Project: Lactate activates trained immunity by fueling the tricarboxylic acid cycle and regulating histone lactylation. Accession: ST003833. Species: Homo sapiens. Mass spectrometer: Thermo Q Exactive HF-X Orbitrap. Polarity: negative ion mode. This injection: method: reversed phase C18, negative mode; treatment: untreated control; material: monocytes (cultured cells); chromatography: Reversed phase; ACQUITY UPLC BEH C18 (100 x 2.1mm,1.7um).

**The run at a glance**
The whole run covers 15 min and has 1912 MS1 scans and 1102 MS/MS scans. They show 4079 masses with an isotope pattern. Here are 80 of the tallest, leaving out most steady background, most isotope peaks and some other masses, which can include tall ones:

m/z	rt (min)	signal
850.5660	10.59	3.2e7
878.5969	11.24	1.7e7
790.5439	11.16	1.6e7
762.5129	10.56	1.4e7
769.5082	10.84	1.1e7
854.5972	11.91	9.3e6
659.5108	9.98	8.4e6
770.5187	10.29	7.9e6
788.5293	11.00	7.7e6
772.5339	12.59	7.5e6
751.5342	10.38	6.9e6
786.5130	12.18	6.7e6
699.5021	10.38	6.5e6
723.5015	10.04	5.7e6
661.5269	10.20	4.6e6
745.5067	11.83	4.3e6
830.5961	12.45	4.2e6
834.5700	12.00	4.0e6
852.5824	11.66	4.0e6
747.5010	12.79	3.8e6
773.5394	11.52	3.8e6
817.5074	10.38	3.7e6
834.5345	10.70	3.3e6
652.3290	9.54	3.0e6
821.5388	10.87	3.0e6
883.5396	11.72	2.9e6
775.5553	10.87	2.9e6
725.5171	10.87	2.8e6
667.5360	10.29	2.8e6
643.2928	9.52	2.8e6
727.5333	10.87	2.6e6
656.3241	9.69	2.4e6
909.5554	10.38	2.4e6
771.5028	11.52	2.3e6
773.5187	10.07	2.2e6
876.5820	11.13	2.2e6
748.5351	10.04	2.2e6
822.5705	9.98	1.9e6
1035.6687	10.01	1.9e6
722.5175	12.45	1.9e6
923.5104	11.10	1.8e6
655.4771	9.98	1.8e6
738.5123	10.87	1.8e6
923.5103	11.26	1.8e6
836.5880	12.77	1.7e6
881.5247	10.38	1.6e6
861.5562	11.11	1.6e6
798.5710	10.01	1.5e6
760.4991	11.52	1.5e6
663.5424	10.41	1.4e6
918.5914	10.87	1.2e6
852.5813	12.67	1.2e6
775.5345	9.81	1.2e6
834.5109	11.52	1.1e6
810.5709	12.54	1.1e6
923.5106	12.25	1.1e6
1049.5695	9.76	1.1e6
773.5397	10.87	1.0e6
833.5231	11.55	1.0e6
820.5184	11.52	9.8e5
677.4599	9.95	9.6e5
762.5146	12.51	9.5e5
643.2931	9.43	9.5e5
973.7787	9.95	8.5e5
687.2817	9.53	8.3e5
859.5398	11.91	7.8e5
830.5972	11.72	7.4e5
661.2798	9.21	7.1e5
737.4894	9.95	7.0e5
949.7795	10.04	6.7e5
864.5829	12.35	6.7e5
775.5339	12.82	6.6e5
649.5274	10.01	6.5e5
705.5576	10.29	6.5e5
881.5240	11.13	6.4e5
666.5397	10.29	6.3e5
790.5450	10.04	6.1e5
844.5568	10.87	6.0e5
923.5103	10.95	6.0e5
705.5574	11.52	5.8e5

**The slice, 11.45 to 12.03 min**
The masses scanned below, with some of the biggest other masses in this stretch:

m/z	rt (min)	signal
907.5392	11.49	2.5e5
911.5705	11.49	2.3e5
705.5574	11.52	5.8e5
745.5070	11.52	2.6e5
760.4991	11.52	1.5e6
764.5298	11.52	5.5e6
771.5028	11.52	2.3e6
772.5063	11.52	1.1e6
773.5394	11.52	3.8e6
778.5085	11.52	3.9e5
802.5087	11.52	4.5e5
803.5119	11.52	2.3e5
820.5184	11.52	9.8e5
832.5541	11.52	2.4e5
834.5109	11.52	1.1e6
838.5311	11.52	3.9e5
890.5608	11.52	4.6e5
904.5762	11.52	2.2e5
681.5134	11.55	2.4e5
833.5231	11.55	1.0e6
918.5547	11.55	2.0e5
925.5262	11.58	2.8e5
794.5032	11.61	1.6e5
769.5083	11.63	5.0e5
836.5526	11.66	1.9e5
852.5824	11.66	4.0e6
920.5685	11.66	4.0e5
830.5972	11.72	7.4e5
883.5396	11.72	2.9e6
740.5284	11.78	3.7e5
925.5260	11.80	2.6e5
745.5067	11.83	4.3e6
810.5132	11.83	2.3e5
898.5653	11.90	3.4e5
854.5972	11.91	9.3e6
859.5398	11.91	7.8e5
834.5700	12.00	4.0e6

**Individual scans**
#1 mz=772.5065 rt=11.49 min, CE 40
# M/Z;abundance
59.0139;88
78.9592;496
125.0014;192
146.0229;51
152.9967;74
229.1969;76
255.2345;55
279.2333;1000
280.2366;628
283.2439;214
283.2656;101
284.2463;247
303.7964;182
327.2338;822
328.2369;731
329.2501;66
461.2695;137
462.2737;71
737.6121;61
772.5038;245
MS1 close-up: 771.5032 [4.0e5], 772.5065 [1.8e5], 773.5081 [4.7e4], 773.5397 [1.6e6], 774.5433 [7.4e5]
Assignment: Tentatively CCC=CCC=CCC=CCC=CCC=CCCCC(=O)OC(COC(=O)CCCCCCCCCC=CCC=CCC=CCC)COP(=O)(O)OCC or a related isomer (C45H73O8P, [M-H]-). (p = 0.52) Likely class: Glycerophospholipids. The selected precursor is its M+1 isotope peak.

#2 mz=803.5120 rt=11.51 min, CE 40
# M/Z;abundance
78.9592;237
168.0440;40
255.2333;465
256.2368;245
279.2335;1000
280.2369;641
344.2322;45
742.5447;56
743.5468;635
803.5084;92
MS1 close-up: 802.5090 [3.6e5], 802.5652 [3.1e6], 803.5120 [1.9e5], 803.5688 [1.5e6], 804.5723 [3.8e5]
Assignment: Probably PE 40:8;O, C45H74NO9P, as [M-H]-. The selected precursor is its M+1 isotope peak. (p = 0.72) The spectrum may be mixed.

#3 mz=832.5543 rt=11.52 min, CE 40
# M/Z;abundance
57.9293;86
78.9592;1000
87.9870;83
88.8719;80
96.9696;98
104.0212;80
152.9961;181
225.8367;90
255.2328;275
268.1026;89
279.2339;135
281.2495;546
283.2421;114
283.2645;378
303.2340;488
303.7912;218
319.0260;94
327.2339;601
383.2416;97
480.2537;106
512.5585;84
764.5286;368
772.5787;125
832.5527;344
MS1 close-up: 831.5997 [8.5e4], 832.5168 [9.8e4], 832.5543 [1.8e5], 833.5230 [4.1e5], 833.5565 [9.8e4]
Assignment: Tentative composition C47H79NO9P-. (p = 0.56). Likely class: Glycerophospholipids.
Peaks: m/z 78.9592 O3P-; m/z 96.9696 H2O4P-; m/z 152.9961 C3H6O5P-; m/z 255.2328 C16H31O2-; m/z 279.2339 C18H31O2-; m/z 281.2495 C18H33O2-; m/z 283.2645 C18H35O2-; m/z 303.2340 C20H31O2-; m/z 327.2339 C22H31O2-; m/z 480.2537 C25H39NO6P-; m/z 764.5286 C43H75NO8P- (loss of C4H4O); m/z 832.5527 C47H79NO9P- (precursor)
Structure candidates for C47H80NO9P [M-H]-, most likely first: CCC=CCC=CCC=CCC=CCC=CCC=CCCC(=O)OC(COC(=O)CCCCCCCCCCCCCCCCC)COP(=O)(O)OCC(N)C(C)=O 39%; not listed 61%

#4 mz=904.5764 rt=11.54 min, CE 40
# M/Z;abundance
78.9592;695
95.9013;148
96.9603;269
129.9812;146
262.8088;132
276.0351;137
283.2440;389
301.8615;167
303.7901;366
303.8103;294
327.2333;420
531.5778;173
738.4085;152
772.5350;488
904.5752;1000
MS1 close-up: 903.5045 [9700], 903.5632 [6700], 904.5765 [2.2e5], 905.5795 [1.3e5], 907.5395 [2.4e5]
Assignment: Tentative composition C50H83NO11P-.

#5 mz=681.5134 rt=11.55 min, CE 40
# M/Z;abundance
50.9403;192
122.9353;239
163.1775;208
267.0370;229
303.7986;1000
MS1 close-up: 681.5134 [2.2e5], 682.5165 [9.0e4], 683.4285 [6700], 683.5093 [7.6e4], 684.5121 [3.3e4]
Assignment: Reads as inorganic or metal-containing ion. (p = 0.65)

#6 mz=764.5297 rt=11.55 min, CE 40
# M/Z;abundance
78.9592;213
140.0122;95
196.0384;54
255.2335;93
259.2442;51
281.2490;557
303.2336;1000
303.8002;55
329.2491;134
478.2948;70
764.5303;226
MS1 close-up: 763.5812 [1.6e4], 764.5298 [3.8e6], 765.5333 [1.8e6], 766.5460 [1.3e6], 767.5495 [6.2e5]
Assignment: Fragments are those of a phosphatidylethanolamine. Mass fits PE 18:1_20:4, C43H76NO8P, as [M-H]-. Chain lengths come from the fragments; sn-positions and double-bond positions are open.
Peaks: m/z 78.9592 O3P-; m/z 140.0122 C2H7NO4P-; m/z 196.0384 C5H11NO5P-; m/z 255.2335 C16H31O2-; m/z 259.2442 C19H31-; m/z 281.2490 C18H33O2-; m/z 303.2336 C20H31O2-; m/z 329.2491 C22H33O2-; m/z 478.2948 C23H45NO7P-; m/z 764.5303 C43H75NO8P- (precursor)

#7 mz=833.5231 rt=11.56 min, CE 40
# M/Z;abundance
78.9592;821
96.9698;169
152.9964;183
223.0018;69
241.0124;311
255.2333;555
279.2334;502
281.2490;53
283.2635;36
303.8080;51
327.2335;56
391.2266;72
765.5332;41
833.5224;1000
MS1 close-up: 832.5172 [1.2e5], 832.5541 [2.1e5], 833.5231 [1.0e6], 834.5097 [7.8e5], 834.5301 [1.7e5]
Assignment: Lipid: PI 16:0_18:2 (C43H79O13P, [M-H]-).
Peaks: m/z 78.9592 O3P-; m/z 96.9698 H2O4P-; m/z 152.9964 C3H6O5P-; m/z 223.0018 C6H8O7P-; m/z 241.0124 C6H10O8P-; m/z 255.2333 C16H31O2-; m/z 279.2334 C18H31O2-; m/z 281.2490 C18H33O2-; m/z 283.2635 C18H35O2-; m/z 327.2335 C22H31O2-; m/z 391.2266 C19H36O6P-; m/z 833.5224 C43H78O13P- (precursor)

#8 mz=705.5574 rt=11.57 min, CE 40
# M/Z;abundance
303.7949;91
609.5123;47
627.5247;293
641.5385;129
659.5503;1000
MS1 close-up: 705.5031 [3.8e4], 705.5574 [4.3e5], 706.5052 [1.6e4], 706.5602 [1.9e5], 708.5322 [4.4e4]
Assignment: Neutral losses: CH2O2 to 659.5503, CH2O2 + H2O to 641.5385. Tentative formulas, best first: C39H77O10-, score 0.71; C40H73N4O6-, score 0.14; C38H78N2O7P-, score 0.09. If C39H77O10-: peaks explained: 659.5503 C38H75O8-, 641.5385 C38H73O7-, 627.5247 C37H71O7-, 609.5123 C37H69O6-. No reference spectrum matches.

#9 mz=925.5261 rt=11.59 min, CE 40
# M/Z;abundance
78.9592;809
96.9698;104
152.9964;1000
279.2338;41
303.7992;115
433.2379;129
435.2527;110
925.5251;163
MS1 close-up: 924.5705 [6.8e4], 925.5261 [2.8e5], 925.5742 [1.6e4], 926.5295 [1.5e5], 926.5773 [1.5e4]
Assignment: Likely formula C45H84O15P2 ([M-H]-, ion C45H83O15P2-). (p = 0.89). Likely class: Glycerophospholipids.
Peaks: m/z 78.9592 O3P-; m/z 96.9698 H2O4P-; m/z 152.9964 C3H6O5P-; m/z 279.2338 C18H31O2-; m/z 925.5251 C45H83O15P2- (precursor)

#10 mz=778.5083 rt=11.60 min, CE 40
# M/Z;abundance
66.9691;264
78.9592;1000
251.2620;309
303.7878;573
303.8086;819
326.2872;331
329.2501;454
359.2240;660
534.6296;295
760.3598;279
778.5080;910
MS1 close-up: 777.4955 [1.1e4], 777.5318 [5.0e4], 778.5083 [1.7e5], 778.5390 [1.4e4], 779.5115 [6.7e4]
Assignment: Likely formula C43H74NO9P ([M-H]-, ion C43H73NO9P-). (p = 0.92). Likely class: Glycerophospholipids. A better scan would help confirm this.
Peaks: m/z 78.9592 O3P-; m/z 326.2872 C23H36N-; m/z 329.2501 C22H33O2-; m/z 359.2240 C22H31O4-; m/z 778.5080 C43H73NO9P- (precursor)

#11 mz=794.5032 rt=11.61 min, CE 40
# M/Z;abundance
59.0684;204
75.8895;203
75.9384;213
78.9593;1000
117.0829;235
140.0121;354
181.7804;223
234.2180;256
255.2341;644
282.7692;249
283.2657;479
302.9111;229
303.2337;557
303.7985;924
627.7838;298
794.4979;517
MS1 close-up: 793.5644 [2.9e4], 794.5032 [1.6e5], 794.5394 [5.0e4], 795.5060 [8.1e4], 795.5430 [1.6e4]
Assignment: Tentative composition C43H73NO10P-.

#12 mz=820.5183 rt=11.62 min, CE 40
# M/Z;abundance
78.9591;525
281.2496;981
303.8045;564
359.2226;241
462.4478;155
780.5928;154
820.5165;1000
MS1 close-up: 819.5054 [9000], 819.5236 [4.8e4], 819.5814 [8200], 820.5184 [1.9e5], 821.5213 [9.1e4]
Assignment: Tentatively the lipid PE 40:7;O2 (C45H76NO10P, [M-H]-). (p = 0.61).
Peaks: m/z 78.9591 O3P-; m/z 281.2496 C18H33O2-; m/z 820.5165 C45H75NO10P- (precursor)

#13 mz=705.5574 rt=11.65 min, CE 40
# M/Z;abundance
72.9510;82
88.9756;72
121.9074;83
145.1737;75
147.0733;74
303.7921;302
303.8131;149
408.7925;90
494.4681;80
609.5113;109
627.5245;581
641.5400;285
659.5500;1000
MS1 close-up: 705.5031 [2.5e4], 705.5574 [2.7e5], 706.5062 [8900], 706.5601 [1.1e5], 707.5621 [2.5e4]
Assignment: Neutral losses: CH2O2 to 659.5500, CH2O2 + H2O to 641.5400. No formula scored well. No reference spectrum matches.

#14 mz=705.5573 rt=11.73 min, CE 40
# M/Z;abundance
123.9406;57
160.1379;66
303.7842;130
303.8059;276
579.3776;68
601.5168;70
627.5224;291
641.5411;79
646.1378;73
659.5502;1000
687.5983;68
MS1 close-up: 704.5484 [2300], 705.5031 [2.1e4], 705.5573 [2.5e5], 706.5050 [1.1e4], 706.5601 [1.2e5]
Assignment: Neutral losses: CH2O2 to 659.5502. Tentative formulas, best first: C40H73N4O6-, score 0.14. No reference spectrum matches.

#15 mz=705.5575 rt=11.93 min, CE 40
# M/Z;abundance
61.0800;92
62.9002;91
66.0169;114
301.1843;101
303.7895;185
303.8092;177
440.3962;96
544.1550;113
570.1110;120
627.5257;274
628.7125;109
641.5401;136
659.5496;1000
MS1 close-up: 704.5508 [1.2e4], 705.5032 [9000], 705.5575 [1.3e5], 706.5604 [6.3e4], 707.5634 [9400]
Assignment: Neutral losses: CH2O2 to 659.5496, CH2O2 + H2O to 641.5401. No formula scored well. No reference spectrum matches.

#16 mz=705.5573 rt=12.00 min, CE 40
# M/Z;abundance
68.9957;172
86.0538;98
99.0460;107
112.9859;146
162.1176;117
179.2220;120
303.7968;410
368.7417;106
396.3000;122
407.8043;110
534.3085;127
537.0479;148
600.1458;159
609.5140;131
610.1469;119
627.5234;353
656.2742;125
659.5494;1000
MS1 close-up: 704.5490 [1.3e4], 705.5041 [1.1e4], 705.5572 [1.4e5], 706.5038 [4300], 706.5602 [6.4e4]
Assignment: Neutral losses: CH2O2 to 659.5494. No formula scored well. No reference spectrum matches.

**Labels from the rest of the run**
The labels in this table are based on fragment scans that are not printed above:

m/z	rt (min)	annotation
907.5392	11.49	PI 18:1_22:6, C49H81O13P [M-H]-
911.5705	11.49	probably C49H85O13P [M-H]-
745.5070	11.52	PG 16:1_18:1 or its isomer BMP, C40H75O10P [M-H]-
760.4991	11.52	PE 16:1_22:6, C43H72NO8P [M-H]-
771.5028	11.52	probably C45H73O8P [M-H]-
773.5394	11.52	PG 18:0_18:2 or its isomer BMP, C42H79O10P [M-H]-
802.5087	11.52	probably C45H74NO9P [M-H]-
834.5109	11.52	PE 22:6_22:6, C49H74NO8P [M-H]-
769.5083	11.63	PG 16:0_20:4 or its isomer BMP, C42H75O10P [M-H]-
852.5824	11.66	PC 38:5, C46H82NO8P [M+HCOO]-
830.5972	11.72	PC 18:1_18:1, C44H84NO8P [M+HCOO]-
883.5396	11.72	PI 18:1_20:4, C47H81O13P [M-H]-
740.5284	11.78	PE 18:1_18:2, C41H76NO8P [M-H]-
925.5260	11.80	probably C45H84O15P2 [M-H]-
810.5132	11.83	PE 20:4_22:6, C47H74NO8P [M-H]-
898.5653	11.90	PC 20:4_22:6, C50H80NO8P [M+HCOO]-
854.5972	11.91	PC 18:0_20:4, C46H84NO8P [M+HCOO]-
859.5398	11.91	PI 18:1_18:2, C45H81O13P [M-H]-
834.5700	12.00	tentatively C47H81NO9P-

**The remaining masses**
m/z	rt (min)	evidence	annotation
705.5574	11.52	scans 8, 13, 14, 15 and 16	no label
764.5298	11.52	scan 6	PE 18:1_20:4, C43H76NO8P [M-H]-
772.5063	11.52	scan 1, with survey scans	probably an isotope peak of 771.5028
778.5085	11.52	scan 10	probably C43H74NO9P [M-H]-
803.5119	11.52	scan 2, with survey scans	probably an isotope peak of 802.5087
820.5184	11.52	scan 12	tentatively PE 40:7;O2, C45H76NO10P [M-H]-
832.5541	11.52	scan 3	tentatively C47H79NO9P-
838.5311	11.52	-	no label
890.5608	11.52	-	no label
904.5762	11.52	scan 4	tentatively C50H83NO11P-
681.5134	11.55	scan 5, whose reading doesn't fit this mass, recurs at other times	no label (perhaps background, or a peak's tail)
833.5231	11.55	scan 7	PI 16:0_18:2, C43H79O13P [M-H]-
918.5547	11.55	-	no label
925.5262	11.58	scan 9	probably C45H84O15P2 [M-H]-
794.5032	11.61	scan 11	tentatively C43H73NO10P-
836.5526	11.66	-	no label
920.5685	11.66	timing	probably [M+HCOO+HCOONa]- of the molecule that gives 852.5824 (PC 38:5)
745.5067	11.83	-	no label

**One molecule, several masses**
- At 11.66 min, 2 masses probably come from one molecule, PC 38:5 (C46H82NO8P): 852.5824 [M+HCOO]- and 920.5685 [M+HCOO+HCOONa]-.